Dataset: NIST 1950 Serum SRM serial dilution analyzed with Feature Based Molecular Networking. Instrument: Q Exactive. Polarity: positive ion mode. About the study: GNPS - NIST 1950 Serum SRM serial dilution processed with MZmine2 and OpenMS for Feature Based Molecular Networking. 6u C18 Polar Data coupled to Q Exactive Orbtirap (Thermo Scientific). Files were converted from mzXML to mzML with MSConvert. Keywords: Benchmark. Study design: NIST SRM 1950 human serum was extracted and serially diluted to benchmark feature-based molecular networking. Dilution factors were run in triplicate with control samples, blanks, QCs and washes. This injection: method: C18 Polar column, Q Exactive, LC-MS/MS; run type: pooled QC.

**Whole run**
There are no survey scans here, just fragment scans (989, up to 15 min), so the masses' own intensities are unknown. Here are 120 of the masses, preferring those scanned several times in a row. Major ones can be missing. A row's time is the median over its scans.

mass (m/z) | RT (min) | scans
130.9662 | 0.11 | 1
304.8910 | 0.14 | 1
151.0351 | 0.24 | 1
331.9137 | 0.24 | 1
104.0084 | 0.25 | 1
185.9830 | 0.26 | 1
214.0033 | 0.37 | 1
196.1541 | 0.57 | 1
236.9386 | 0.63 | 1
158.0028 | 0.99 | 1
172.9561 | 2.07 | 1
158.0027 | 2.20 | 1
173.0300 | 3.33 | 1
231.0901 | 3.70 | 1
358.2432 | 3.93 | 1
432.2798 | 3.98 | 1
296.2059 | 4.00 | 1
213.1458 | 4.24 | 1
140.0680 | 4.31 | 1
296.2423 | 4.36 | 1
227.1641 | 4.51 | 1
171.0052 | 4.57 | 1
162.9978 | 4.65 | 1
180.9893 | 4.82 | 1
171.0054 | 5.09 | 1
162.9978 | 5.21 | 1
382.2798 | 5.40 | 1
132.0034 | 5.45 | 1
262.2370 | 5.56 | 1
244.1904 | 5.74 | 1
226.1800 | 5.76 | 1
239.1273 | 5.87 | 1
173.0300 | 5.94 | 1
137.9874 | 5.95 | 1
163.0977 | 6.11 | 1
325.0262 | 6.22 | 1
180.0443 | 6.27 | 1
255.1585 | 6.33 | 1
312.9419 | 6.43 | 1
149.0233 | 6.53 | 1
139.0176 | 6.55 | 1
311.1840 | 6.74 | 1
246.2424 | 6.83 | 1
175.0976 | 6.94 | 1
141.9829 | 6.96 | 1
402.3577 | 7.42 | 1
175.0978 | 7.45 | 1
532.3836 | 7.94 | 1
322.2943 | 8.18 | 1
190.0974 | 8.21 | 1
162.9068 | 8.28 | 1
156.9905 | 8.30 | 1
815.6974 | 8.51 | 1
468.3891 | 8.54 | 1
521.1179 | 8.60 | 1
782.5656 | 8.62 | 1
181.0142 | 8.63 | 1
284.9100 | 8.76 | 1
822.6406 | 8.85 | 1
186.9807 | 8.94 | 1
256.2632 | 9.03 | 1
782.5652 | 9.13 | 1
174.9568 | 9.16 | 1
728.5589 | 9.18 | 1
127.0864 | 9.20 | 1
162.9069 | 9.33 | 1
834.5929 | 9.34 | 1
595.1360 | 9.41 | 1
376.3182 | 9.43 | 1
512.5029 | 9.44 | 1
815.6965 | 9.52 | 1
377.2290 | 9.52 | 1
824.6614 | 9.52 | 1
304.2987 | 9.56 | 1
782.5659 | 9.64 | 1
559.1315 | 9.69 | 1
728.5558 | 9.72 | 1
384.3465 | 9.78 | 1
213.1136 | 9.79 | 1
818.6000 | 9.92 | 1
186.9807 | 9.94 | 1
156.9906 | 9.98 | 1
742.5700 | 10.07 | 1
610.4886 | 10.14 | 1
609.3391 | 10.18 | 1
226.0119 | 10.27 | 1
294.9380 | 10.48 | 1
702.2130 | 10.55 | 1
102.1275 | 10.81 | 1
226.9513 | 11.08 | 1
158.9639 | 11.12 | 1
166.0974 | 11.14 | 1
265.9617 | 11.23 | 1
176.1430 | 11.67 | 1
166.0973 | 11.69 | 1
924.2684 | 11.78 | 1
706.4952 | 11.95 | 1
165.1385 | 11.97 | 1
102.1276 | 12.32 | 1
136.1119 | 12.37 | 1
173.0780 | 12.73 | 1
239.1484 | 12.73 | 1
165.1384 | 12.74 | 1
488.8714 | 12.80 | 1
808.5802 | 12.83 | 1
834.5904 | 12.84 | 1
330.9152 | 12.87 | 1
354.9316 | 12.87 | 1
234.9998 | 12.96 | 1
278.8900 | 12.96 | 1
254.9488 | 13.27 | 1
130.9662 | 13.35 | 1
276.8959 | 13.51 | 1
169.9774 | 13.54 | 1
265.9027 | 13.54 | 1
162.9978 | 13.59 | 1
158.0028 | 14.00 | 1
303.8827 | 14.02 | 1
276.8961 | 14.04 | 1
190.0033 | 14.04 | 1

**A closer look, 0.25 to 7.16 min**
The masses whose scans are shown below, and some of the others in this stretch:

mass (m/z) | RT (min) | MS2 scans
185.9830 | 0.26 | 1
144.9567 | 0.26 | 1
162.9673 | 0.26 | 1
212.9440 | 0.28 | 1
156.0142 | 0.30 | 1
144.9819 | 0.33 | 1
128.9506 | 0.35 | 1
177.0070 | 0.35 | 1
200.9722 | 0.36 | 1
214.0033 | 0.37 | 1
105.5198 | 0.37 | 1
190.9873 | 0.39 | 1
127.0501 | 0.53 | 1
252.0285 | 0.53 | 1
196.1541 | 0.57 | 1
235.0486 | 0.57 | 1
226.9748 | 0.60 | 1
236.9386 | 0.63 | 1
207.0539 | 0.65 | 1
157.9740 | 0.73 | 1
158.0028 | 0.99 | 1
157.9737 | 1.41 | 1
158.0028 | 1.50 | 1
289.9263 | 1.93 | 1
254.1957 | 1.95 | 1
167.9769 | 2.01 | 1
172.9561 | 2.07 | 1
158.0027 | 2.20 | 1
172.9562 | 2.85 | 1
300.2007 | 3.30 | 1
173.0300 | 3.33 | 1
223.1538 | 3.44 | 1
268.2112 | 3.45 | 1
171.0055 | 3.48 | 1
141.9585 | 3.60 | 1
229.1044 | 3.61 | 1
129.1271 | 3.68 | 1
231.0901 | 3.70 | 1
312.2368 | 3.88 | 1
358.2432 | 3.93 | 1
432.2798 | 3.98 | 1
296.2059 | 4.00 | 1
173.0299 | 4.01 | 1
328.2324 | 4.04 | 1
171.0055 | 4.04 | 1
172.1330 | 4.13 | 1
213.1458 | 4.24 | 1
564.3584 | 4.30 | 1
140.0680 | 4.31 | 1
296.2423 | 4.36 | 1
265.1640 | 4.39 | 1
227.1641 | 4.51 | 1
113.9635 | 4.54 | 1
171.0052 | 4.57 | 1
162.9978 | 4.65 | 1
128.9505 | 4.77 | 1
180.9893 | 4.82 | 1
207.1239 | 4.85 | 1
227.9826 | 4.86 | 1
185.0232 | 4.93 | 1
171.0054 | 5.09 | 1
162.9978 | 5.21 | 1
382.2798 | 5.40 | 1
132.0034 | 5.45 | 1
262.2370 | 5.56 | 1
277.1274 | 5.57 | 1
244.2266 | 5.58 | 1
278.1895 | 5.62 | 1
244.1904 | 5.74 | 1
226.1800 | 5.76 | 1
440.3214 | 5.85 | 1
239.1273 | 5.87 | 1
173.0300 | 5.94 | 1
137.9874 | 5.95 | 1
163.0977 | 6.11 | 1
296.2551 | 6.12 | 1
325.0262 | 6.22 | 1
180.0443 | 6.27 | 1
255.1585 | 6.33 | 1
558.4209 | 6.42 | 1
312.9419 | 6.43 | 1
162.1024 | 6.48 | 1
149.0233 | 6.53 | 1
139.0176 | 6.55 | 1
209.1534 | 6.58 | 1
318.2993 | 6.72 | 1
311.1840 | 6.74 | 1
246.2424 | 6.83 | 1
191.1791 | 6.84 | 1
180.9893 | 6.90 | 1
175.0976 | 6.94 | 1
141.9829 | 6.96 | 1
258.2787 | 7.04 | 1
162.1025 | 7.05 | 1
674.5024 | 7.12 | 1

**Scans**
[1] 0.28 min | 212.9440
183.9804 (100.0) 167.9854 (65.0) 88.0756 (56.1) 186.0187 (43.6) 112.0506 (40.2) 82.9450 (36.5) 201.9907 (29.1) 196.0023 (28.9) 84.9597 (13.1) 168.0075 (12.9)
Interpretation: No annotation.

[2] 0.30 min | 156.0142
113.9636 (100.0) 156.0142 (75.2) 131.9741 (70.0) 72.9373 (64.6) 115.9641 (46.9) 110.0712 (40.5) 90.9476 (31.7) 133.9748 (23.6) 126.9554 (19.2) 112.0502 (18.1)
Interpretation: Likely inorganic or metal-containing ion. Estimated probability 0.80.

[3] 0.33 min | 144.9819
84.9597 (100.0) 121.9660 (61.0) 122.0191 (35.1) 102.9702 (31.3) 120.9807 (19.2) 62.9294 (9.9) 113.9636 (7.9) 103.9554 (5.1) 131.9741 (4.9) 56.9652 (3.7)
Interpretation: Likely inorganic or metal-containing ion. Estimated probability 0.80.

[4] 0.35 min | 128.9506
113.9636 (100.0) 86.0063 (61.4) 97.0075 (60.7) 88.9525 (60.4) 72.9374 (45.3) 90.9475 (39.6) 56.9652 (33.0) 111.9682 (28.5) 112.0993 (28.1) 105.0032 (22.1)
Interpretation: Unknown.

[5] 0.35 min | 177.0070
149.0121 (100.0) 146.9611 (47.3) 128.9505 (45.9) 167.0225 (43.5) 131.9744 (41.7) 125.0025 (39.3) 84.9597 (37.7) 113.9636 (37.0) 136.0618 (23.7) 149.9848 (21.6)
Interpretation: Likely inorganic or metal-containing ion. Estimated probability 0.80.

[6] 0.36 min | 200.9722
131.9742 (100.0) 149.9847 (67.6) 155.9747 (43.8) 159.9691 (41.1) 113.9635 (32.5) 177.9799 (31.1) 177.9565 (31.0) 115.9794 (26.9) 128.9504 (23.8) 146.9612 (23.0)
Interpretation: Likely iron adduct ion: FeC5H7NO4+. Estimated probability 0.97.

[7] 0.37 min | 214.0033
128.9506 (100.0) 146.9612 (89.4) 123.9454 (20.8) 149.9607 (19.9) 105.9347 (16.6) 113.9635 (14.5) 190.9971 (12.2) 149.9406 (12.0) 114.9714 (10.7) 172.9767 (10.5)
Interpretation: Likely inorganic or metal-containing ion. Estimated probability 0.80.

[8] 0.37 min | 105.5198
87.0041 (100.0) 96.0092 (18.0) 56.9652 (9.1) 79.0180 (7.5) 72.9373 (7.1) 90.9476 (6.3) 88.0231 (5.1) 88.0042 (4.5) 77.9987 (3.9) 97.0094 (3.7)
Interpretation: Unknown.

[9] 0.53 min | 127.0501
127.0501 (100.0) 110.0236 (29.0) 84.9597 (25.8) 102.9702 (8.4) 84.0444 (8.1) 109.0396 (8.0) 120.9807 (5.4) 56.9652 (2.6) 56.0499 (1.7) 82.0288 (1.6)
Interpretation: Losses from the precursor: NH3 to 110.0236, H2O to 109.0396, HNCO to 84.0444.

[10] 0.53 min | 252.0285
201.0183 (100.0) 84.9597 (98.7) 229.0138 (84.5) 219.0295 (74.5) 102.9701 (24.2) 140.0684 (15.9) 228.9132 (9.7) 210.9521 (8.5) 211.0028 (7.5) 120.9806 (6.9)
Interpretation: Likely calcium adduct ion: CaC8H13O5Na+. Estimated probability 0.66.

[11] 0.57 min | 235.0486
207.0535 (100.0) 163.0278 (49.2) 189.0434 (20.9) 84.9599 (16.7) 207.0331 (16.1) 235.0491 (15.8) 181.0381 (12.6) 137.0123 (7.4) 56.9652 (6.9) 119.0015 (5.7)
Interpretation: Likely metal adduct ion. Estimated probability 0.90.

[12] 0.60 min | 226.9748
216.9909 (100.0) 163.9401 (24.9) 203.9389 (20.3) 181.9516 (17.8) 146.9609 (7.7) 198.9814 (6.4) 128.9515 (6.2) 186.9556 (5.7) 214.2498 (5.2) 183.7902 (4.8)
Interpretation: Likely inorganic or metal-containing ion. Estimated probability 0.80.

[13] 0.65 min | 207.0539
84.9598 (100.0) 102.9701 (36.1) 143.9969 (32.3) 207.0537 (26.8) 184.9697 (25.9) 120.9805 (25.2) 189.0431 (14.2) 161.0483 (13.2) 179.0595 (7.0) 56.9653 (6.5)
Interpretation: Likely calcium adduct ion: CaC6H15O5+. Estimated probability 0.87.

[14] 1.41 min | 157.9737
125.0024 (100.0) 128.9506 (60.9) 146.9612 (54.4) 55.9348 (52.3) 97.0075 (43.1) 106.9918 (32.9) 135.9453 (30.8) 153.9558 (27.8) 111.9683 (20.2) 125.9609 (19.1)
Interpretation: Likely inorganic or metal-containing ion. Estimated probability 0.80.

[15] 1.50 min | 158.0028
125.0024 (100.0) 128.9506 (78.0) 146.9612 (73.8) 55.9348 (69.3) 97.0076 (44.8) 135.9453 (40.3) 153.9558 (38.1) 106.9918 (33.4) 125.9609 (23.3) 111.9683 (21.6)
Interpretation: Likely inorganic or metal-containing ion. Estimated probability 0.80.

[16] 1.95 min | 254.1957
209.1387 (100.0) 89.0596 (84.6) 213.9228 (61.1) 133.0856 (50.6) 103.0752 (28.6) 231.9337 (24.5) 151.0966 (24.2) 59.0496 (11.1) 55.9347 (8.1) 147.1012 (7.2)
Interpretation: Best ion formula, uncertain: C11H28NO5+. Estimated probability 0.51.
Peaks:
209.1387 C9H21O5+ (loss of C2H7N)
151.0966 C6H15O4+
133.0856 C6H13O3+
103.0752 C5H11O2+
89.0596 C4H9O2+
59.0496 C3H7O+

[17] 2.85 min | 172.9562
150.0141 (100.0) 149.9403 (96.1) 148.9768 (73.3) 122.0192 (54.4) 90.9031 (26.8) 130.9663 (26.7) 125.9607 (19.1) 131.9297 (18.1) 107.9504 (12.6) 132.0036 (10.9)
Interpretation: Likely inorganic or metal-containing ion. Estimated probability 0.80.

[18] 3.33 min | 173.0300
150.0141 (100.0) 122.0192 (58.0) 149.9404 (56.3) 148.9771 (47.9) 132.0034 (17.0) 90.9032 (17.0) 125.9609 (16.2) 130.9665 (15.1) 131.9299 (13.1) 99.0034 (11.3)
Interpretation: Likely inorganic or metal-containing ion. Estimated probability 0.80.

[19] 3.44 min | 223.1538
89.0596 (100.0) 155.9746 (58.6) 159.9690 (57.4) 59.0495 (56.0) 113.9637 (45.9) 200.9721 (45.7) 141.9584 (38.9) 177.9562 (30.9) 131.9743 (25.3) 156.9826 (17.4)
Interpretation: Ion C10H23O5+, likely [M+H]+ of C10H22O5; structure open. Some main peaks are unassigned, so the spectrum may be mixed.

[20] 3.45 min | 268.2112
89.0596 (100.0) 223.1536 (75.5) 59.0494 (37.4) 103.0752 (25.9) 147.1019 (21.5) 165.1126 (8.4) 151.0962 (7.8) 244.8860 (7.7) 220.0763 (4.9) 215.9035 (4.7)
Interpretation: Losses from the precursor: C2H7N to 223.1536.

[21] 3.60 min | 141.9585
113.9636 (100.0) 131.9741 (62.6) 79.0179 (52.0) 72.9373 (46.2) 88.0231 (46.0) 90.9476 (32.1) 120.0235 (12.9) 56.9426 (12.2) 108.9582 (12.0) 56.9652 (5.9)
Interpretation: Likely inorganic or metal-containing ion. Estimated probability 0.80.

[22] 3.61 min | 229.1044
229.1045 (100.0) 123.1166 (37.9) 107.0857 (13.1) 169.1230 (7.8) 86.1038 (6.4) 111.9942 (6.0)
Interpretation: Formula candidates: C15H17S+ 0.33.

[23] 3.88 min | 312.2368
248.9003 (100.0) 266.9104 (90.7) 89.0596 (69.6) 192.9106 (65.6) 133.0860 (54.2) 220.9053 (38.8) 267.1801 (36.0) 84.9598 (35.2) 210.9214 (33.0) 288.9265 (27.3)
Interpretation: Losses from the precursor: C2H7N to 267.1801.

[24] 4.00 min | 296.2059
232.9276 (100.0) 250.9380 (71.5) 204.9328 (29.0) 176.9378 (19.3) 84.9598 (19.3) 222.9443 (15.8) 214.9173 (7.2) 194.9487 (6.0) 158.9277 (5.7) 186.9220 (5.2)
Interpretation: Likely inorganic or metal-containing ion. Estimated probability 0.80.

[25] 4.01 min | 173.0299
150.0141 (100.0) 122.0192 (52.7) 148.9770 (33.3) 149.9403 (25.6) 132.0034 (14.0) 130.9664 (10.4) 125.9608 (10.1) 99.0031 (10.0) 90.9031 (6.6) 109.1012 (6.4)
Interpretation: Likely inorganic or metal-containing ion. Estimated probability 0.80.

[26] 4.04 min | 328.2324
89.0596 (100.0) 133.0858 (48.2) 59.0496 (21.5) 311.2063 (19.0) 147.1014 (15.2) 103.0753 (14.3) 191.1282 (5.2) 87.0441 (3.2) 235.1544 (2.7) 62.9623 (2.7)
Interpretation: [M+NH4]+ of C14H30O7; best candidate, uncertain: COCCOCCOCCOCCOCCOCCOC. Estimated probability 0.60. Class: Organooxygen compounds.
Peaks:
311.2063 C14H31O7+ (loss of NH3)
147.1014 C7H15O3+
133.0858 C6H13O3+
103.0753 C5H11O2+
89.0596 C4H9O2+
59.0496 C3H7O+
Candidates for C14H30O7 [M+NH4]+, with the chance of each:
COCCOCCOCCOCCOCCOCCOC, p=0.60
none of these, p=0.40

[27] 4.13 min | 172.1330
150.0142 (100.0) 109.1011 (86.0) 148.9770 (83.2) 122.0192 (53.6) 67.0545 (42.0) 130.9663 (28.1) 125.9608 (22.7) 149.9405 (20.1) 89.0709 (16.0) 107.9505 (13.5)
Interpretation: Unknown.

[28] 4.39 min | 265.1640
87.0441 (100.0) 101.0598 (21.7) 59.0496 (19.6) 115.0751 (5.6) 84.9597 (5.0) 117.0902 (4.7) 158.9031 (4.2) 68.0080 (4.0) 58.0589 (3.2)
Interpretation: [M+H]+ of C12H24O6; best candidate, uncertain: 18-Crown-6, C1COCCOCCOCCOCCOCCO1. Estimated probability 0.51.
Peaks:
117.0902 C6H13O2+
115.0751 C6H11O2+
101.0598 C5H9O2+
87.0441 C4H7O2+
59.0496 C3H7O+
Candidates for C12H24O6 [M+H]+, with the chance of each:
18-Crown-6, C1COCCOCCOCCOCCOCCO1, p=0.51
2-[2-[2-(2-ethoxyethoxy)ethoxy]ethoxy]ethyl acetate, CCOCCOCCOCCOCCOC(C)=O (in silico), p=0.05
none of these, p=0.44

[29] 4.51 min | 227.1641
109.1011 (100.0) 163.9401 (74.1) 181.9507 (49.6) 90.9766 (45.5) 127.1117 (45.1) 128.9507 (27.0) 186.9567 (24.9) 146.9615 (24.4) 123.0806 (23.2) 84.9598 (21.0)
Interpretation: Best ion formula, uncertain: C13H23O3+. The call may need more than this one scan. Some main peaks are unassigned, so the spectrum may be mixed.

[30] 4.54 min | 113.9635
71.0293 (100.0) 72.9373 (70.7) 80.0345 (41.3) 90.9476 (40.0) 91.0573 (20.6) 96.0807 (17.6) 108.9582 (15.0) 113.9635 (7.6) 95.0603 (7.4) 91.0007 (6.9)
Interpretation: Unknown.

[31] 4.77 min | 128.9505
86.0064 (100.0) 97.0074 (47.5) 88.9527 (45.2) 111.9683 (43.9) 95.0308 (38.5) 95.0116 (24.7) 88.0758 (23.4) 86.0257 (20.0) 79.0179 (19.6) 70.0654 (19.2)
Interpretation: Not annotated.

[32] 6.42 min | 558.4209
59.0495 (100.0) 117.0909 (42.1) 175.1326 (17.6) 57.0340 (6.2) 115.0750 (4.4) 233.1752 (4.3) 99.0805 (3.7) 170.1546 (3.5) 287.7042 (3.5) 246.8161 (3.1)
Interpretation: PPG (9), CC(O)COC(C)COC(C)COC(C)COC(C)COC(C)COC(C)COC(C)COC(C)CO; C27H56O10, [M+NH4]+. No standard was run. Estimated probability 0.97. Class: Organooxygen compounds.
Peaks:
233.1752 C12H25O4+
175.1326 C9H19O3+
117.0909 C6H13O2+
115.0750 C6H11O2+
59.0495 C3H7O+
57.0340 C3H5O+
Candidates for C27H56O10 [M+NH4]+, with the chance of each:
PPG (9), CC(O)COC(C)COC(C)COC(C)COC(C)COC(C)COC(C)COC(C)COC(C)CO, p=0.97
none of these, p=0.03

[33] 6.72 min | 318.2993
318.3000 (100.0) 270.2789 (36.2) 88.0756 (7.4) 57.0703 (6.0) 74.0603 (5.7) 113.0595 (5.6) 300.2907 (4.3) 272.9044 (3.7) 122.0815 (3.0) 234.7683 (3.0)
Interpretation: Ion formula C18H40NO3+; adduct and structure open. Estimated probability 0.96. Class: Organonitrogen compounds.
Peaks:
318.3000 C18H40NO3+ precursor
300.2907 C18H38NO2+ (loss of H2O)
270.2789 C17H36NO+ (loss of CH4O2)
122.0815 C4H12NO3+
113.0595 C6H9O2+
88.0756 C4H10NO+
74.0603 C3H8NO+
57.0703 C4H9+
Candidates for C18H40NO3 [M]+, with the chance of each:
CCCCCCCCCCCCCC[N+](O)(CCO)CCO (in silico), p=0.15
CCCCCCCCCCCCCC[N+](CO)(CO)CCO (in silico), p=0.05
none of these, p=0.80

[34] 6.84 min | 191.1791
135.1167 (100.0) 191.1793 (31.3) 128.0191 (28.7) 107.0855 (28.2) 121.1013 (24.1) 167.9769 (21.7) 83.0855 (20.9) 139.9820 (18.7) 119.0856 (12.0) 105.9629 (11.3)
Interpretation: Ion formula C14H23+; adduct and structure open. Estimated probability 0.94.
Peaks:
191.1793 C14H23+ precursor
135.1167 C10H15+ (loss of C4H8)
121.1013 C9H13+ (loss of C5H10)
119.0856 C9H11+ (loss of C5H12)
107.0855 C8H11+ (loss of C6H12)
83.0855 C6H11+

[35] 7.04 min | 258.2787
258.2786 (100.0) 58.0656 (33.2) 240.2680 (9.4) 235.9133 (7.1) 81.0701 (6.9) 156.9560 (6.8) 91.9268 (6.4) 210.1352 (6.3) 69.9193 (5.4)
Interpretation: Ion formula C16H36NO+; adduct and structure open. Estimated probability 0.97.
Peaks:
258.2786 C16H36NO+ precursor
240.2680 C16H34N+ (loss of H2O)
81.0701 C6H9+
58.0656 C3H8N+
Candidates for C16H35NO [M+H]+, with the chance of each:
14-(dimethylamino)tetradecan-2-ol, CC(O)CCCCCCCCCCCCN(C)C, p=0.20
1-(dimethylamino)tetradecan-3-ol, CCCCCCCCCCCC(O)CCN(C)C, p=0.09
none of these, p=0.71

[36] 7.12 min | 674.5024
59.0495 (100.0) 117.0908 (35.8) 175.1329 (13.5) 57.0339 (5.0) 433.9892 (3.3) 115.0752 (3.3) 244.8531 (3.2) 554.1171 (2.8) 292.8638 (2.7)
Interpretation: PPG (11), CC(O)COC(C)COC(C)COC(C)COC(C)COC(C)COC(C)COC(C)COC(C)COC(C)COC(C)CO; C33H68O12, [M+NH4]+. No standard was run. Estimated probability 0.94. Class: Organooxygen compounds.
Peaks:
175.1329 C9H19O3+
117.0908 C6H13O2+
59.0495 C3H7O+
57.0339 C3H5O+
Candidates for C33H68O12 [M+NH4]+, with the chance of each:
PPG (11), CC(O)COC(C)COC(C)COC(C)COC(C)COC(C)COC(C)COC(C)COC(C)COC(C)COC(C)CO, p=0.94
none of these, p=0.06

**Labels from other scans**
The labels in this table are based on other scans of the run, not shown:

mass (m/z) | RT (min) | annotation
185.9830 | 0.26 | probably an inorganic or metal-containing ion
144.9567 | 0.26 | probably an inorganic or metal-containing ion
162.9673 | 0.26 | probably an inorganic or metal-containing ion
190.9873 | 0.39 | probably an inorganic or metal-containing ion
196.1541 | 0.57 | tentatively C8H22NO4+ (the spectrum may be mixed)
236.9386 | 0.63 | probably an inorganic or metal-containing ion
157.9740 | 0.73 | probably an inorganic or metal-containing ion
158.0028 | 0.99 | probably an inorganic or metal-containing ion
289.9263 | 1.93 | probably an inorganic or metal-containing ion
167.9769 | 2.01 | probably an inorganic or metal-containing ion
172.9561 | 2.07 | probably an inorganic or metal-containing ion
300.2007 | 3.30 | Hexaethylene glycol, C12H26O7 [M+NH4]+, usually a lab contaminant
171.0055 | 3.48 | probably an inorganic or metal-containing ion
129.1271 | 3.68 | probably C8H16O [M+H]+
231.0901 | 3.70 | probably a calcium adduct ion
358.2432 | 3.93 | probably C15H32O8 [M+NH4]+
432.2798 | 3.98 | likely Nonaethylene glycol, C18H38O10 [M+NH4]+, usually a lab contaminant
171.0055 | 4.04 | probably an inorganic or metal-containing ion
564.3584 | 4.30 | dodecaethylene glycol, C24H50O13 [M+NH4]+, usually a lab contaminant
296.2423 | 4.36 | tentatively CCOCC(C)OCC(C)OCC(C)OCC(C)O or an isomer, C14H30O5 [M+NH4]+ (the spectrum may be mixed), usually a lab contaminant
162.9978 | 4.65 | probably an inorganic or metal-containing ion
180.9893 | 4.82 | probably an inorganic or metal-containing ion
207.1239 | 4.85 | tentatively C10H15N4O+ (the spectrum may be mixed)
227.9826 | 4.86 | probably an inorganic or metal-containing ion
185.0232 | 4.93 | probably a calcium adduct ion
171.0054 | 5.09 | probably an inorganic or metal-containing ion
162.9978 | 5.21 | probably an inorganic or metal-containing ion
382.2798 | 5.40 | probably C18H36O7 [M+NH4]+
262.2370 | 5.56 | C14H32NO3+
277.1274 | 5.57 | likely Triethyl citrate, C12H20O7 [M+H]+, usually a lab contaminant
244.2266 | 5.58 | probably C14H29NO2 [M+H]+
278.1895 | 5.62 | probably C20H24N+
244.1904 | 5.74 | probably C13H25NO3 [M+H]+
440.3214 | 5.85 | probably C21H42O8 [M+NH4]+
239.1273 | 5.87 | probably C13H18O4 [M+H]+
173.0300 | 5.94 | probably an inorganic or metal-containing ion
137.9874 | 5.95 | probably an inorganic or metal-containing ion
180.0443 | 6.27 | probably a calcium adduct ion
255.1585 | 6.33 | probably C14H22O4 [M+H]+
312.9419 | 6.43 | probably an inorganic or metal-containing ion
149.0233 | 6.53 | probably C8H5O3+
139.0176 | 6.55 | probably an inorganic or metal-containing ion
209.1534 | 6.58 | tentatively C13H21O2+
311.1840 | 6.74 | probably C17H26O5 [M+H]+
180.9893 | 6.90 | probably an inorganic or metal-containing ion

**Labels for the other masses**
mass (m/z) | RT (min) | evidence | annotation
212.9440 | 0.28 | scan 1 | unlabelled
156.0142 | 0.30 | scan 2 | probably an inorganic or metal-containing ion
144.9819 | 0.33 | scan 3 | probably an inorganic or metal-containing ion
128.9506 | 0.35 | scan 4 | unlabelled
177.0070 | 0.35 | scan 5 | probably an inorganic or metal-containing ion
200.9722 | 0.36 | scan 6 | probably an iron adduct ion
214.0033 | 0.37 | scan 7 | probably an inorganic or metal-containing ion
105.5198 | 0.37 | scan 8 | unlabelled
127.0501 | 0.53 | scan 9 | unlabelled
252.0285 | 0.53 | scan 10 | probably a calcium adduct ion
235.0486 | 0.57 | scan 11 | probably a metal adduct ion
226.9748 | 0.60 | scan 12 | probably an inorganic or metal-containing ion
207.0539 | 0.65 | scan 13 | probably a calcium adduct ion
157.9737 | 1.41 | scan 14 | probably an inorganic or metal-containing ion
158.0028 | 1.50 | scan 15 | probably an inorganic or metal-containing ion
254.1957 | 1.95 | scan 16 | tentatively C11H28NO5+
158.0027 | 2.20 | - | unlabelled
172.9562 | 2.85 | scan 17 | probably an inorganic or metal-containing ion
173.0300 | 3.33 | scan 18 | probably an inorganic or metal-containing ion
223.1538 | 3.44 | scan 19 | probably C10H22O5 [M+H]+ (the spectrum may be mixed)
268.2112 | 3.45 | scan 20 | unlabelled
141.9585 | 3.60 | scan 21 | probably an inorganic or metal-containing ion
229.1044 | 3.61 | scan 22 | unlabelled
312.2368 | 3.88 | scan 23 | unlabelled
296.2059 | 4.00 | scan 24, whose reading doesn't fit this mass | unlabelled
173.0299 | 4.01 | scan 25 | probably an inorganic or metal-containing ion
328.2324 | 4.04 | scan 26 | tentatively COCCOCCOCCOCCOCCOCCOC, C14H30O7 [M+NH4]+, usually a lab contaminant
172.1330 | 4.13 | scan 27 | unlabelled
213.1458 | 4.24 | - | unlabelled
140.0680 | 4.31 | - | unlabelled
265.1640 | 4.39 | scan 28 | tentatively 18-Crown-6, C12H24O6 [M+H]+, usually a lab contaminant
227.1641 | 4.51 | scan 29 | tentatively C13H23O3+ (the spectrum may be mixed)
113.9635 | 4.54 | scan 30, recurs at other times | unlabelled (perhaps background, or a peak's tail)
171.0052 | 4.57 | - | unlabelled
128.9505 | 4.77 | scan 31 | unlabelled
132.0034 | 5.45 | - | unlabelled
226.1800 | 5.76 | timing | probably [M+H-H2O]+ of the molecule that gives 244.1904 (C13H25NO3)
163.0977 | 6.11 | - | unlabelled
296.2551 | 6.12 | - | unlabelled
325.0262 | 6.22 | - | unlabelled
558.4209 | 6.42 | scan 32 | PPG (9), C27H56O10 [M+NH4]+, usually a lab contaminant
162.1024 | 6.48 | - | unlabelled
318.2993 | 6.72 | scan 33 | C18H40NO3+
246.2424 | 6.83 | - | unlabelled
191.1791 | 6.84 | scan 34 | C14H23+
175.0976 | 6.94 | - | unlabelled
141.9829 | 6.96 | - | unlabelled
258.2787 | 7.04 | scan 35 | C16H36NO+
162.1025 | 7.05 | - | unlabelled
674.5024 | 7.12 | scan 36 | PPG (11), C33H68O12 [M+NH4]+, usually a lab contaminant

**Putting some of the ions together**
- At 5.74 min, 2 masses probably come from one molecule, C13H25NO3: 244.1904 [M+H]+ and 226.1800 [M+H-H2O]+.